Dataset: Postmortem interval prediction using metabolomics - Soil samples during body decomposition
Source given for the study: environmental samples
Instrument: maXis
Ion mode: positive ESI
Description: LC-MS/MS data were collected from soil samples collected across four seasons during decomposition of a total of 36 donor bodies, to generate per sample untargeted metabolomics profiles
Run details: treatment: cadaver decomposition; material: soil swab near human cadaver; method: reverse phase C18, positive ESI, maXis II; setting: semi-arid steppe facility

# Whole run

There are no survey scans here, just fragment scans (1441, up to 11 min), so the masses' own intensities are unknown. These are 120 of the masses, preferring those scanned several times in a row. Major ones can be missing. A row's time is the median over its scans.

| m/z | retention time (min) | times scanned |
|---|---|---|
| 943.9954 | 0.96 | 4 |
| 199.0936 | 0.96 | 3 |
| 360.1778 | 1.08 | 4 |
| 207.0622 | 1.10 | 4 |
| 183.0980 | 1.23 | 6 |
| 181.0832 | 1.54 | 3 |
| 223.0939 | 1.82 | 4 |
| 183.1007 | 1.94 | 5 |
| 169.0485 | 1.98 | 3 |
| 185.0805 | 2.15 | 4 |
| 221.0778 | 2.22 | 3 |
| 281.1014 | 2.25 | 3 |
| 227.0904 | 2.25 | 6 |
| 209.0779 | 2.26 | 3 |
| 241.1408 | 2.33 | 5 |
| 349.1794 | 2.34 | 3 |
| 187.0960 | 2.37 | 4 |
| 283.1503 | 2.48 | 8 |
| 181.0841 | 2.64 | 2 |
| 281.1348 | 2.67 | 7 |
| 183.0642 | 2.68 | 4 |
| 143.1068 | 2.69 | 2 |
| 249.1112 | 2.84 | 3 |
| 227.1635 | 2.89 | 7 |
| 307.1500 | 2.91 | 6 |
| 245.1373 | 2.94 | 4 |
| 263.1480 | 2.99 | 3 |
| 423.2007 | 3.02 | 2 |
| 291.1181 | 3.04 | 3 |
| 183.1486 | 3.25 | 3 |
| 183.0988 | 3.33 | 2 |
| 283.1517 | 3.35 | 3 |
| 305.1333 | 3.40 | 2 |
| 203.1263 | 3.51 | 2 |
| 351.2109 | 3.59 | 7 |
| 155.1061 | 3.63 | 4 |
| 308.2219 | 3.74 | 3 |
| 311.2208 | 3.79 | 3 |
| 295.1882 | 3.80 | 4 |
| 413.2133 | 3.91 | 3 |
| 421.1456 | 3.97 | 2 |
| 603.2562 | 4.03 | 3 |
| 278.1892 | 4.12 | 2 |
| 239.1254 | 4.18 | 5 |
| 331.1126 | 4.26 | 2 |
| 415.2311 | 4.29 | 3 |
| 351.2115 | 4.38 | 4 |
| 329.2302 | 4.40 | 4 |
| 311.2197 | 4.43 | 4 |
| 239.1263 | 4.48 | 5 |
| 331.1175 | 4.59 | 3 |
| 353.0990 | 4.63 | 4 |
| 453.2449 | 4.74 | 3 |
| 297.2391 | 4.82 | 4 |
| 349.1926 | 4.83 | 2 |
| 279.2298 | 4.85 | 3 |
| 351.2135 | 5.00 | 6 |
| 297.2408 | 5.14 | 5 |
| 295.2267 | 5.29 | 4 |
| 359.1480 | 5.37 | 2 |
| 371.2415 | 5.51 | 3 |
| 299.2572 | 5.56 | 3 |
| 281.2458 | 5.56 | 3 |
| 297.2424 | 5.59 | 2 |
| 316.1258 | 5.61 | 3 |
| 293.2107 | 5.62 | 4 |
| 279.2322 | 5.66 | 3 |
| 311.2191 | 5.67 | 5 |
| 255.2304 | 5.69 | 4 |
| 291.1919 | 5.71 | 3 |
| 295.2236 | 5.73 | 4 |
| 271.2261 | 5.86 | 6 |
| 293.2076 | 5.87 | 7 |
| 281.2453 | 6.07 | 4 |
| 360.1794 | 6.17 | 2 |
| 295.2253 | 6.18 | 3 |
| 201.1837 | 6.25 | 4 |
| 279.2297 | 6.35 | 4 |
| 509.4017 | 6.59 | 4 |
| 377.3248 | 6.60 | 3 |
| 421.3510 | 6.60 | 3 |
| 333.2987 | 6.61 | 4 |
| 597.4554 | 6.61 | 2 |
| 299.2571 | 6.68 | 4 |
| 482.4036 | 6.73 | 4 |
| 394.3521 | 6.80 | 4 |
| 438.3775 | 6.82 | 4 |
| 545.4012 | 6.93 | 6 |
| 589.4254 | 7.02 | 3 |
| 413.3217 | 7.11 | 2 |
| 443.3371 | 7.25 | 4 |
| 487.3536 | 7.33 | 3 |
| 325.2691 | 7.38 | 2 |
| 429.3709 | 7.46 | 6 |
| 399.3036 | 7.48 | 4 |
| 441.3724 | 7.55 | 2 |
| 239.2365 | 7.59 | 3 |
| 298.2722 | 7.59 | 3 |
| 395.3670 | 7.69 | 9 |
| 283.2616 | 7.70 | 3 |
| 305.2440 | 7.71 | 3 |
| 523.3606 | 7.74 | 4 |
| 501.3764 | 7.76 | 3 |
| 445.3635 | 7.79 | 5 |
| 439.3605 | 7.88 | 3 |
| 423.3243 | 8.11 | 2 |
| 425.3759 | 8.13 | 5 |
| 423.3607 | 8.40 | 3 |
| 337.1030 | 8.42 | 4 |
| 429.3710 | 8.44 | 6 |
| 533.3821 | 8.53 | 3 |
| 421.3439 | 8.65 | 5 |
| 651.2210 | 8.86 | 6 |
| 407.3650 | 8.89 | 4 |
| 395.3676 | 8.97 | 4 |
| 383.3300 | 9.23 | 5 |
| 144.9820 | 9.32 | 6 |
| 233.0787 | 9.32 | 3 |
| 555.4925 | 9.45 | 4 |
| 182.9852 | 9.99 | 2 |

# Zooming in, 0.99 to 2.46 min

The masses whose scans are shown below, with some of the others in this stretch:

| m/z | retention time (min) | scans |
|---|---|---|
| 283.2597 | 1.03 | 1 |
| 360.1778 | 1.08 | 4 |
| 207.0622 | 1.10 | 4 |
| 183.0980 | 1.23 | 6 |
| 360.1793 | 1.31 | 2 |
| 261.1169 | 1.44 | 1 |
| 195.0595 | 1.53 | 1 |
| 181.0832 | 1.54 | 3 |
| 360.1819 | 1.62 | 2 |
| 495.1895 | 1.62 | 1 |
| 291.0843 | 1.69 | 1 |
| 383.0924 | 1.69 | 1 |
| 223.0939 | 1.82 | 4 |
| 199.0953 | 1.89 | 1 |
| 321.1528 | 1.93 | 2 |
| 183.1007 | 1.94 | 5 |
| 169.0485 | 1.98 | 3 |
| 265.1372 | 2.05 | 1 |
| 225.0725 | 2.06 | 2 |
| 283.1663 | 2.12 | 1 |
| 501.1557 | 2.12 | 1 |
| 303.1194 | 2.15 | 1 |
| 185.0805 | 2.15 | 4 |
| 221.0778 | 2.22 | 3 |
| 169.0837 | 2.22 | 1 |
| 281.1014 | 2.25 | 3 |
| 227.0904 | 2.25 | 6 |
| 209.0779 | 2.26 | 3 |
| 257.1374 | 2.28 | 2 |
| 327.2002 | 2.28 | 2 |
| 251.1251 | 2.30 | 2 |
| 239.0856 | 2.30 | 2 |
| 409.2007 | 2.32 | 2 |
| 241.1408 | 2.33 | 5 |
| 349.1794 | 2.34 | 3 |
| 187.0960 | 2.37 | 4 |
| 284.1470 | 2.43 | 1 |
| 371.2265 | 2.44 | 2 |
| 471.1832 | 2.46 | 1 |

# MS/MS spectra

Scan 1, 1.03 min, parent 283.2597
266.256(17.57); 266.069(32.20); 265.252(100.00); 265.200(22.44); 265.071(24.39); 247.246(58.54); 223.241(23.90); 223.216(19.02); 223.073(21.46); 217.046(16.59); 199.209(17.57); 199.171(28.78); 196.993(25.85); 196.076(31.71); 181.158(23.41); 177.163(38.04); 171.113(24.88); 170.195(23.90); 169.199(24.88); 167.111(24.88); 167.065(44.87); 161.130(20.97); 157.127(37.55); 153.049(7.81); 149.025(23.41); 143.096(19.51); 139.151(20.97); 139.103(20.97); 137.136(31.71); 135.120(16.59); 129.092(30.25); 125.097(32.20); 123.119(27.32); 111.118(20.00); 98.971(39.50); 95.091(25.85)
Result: The ion is C18H35O2+. This scan alone may not settle the call. Some main peaks are unassigned, so the spectrum may be mixed.

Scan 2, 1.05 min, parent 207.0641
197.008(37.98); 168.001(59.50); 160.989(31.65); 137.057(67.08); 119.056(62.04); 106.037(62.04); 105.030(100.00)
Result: Tentative composition C11H11O4+. This scan alone may not settle the call.

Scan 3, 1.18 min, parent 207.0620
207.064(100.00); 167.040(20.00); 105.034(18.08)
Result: Tentative composition C11H11O4+. This scan alone may not settle the call.

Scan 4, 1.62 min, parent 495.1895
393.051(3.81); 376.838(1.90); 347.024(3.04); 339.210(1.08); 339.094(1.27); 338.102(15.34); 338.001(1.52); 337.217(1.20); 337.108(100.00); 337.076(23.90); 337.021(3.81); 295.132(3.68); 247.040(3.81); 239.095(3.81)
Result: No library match. Formula candidates: C30H27N2O5+ 0.09.

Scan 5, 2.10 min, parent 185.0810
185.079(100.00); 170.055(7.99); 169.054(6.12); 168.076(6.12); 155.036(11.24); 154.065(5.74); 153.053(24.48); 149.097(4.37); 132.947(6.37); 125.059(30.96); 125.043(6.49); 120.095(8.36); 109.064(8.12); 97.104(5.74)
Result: Ion C9H13O4+, likely [M+H]+ of C9H12O4; structure open.
Ranked candidates for C9H12O4 [M+H]+:
- ubiquinol-0, COc1c(O)cc(C)c(O)c1OC 0.14
- 3,4,5-Trimethoxyphenol, COc1cc(O)cc(OC)c1OC 0.09
- 2,4-dimethoxy-6-methylbenzene-1,3-diol, COc1cc(C)c(O)c(OC)c1O 0.07
- 3,4-dimethoxy-5-methylbenzene-1,2-diol, COc1c(C)cc(O)c(O)c1OC 0.05
- something else 0.65
Assigned peaks:
- 185.079 = precursor
- 153.053 = C8H9O3+ loss of CH4O
- 125.059 = C7H9O2+ loss of C2H4O2
- 109.064 = C7H9O+ loss of C2H4O3

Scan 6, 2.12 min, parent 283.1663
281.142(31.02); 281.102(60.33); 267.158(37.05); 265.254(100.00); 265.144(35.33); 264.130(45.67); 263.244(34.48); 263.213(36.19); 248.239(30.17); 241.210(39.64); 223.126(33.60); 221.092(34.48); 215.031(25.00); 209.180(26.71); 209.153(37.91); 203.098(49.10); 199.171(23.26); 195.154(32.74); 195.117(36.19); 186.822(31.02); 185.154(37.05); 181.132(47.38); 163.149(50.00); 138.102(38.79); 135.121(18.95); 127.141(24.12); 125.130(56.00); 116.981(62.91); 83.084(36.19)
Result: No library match. Formula: undetermined. Fragments with one fitting formula: 163.149 C12H19+, 83.084 C6H11+.

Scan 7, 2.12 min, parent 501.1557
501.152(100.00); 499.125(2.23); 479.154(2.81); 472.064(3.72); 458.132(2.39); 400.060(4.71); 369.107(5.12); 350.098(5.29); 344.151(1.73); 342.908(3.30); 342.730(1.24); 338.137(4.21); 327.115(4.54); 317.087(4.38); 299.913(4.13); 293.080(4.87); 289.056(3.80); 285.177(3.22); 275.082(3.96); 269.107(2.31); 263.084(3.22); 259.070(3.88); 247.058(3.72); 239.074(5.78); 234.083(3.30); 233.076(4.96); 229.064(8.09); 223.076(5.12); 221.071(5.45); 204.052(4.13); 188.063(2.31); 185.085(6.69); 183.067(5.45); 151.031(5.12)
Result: The ion is C20H30NaO13+. Another ion of the same compound would help confirm this.

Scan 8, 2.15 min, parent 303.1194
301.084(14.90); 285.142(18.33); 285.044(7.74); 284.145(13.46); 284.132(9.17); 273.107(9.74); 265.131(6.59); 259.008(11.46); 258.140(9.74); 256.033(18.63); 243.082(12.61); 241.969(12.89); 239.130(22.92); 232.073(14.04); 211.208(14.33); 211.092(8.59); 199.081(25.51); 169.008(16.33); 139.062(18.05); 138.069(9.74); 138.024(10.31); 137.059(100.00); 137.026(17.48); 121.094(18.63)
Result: Tentative composition C17H19O5+. This scan alone may not settle the call. Some main peaks are unassigned, so the spectrum may be mixed.

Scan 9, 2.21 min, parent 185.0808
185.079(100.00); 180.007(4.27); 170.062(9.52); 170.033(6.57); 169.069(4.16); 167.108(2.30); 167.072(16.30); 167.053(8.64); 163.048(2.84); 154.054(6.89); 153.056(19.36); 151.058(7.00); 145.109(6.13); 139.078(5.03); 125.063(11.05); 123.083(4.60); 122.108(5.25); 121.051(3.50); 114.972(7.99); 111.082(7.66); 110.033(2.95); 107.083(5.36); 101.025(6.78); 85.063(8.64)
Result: The ion is C9H13O4+. May be an in-source fragment.

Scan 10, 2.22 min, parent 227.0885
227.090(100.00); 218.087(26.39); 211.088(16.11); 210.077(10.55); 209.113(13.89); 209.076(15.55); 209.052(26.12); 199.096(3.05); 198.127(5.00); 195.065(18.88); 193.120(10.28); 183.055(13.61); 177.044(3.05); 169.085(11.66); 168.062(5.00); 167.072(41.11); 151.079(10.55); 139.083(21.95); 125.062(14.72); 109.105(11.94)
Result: Tentative composition C11H15O5+. This scan alone may not settle the call. Some main peaks are unassigned, so the spectrum may be mixed.

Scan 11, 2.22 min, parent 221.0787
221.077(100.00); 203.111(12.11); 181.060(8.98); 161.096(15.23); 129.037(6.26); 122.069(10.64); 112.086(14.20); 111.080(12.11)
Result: The ion is C10H14NaO4+. Another ion of the same compound would help confirm this.

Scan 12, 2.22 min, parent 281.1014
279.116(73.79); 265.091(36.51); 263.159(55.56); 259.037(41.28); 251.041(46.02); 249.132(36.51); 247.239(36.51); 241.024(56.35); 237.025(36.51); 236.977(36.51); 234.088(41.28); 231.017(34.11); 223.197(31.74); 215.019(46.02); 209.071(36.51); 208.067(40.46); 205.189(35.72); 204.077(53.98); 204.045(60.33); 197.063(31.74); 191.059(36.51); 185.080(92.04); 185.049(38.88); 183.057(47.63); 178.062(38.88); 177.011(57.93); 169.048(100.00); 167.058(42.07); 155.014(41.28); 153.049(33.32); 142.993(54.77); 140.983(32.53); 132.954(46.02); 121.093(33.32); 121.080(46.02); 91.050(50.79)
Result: The ion is C14H17O6+. May be an in-source fragment. Some main peaks are unassigned, so the spectrum may be mixed.

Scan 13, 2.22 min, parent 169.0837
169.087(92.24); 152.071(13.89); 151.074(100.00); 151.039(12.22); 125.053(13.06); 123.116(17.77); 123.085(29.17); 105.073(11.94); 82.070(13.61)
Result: Tentative composition C9H13O3+. May be an in-source fragment.

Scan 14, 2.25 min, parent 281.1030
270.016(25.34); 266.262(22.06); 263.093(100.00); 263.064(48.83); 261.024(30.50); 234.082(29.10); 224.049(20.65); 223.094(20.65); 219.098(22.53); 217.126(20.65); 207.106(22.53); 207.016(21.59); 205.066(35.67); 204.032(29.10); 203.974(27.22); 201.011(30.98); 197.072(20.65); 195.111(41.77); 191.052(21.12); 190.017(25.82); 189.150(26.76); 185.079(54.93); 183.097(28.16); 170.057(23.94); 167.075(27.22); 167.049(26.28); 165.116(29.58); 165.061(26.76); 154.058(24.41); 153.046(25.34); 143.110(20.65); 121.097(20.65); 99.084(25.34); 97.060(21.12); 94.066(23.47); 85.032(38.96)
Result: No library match. Formula: undetermined. Losses from the precursor: H2O to 263.093, C2H2O3 to 207.106. Fragments with one fitting formula: 94.066 C6H8N+.

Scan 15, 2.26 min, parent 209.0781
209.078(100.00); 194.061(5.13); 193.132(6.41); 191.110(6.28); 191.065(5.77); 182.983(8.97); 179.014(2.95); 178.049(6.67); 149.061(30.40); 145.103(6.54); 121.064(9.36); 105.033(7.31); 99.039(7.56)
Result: Tentative composition C11H13O4+. This scan alone may not settle the call.

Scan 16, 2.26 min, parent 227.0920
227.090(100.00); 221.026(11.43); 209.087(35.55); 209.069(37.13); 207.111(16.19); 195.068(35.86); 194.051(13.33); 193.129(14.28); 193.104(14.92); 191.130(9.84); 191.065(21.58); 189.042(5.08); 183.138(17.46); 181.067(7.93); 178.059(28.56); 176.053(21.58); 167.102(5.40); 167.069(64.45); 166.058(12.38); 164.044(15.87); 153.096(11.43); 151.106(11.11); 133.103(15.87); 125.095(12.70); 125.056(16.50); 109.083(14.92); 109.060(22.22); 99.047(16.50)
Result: Tentative composition C11H15O5+. This scan alone may not settle the call. Some main peaks are unassigned, so the spectrum may be mixed.

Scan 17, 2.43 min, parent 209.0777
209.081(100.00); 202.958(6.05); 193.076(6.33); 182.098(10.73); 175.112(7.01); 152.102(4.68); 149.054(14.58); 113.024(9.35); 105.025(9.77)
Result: The ion is C9H14NaO4+. Another ion of the same compound would help confirm this.

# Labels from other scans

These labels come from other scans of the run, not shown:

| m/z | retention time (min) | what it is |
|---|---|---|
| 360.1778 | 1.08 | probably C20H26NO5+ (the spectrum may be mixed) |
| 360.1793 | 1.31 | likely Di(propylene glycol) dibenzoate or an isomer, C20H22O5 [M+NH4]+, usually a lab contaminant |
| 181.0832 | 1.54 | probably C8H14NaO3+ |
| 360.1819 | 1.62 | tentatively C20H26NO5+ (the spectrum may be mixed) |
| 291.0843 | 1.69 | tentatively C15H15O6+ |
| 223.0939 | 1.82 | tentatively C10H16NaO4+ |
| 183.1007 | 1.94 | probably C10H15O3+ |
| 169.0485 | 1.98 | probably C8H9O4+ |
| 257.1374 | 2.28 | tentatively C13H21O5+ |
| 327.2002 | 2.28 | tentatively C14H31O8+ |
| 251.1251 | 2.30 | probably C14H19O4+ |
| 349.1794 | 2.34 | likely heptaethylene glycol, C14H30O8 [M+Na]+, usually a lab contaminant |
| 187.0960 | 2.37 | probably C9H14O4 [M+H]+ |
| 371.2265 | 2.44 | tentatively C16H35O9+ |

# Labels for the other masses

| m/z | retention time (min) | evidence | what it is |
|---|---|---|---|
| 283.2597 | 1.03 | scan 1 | probably C18H35O2+ (the spectrum may be mixed) |
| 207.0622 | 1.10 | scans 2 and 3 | tentatively C11H11O4+ |
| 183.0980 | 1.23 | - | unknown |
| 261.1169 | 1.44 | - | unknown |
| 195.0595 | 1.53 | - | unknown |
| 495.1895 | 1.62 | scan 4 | unknown |
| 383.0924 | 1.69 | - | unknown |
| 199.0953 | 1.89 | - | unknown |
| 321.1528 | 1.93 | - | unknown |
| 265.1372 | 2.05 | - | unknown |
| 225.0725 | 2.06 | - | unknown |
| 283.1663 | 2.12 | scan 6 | unknown |
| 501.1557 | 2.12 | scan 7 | probably C20H30NaO13+ |
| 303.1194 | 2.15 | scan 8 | tentatively C17H19O5+ (the spectrum may be mixed) |
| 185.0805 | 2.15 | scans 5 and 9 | probably C9H12O4 [M+H]+ |
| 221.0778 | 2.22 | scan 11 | probably C10H14NaO4+ |
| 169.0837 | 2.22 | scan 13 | tentatively C9H13O3+ |
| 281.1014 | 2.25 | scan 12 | probably C14H17O6+ (the spectrum may be mixed) |
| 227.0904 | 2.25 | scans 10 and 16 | tentatively C11H15O5+ (the spectrum may be mixed) |
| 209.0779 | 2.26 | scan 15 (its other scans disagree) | tentatively C11H13O4+ |
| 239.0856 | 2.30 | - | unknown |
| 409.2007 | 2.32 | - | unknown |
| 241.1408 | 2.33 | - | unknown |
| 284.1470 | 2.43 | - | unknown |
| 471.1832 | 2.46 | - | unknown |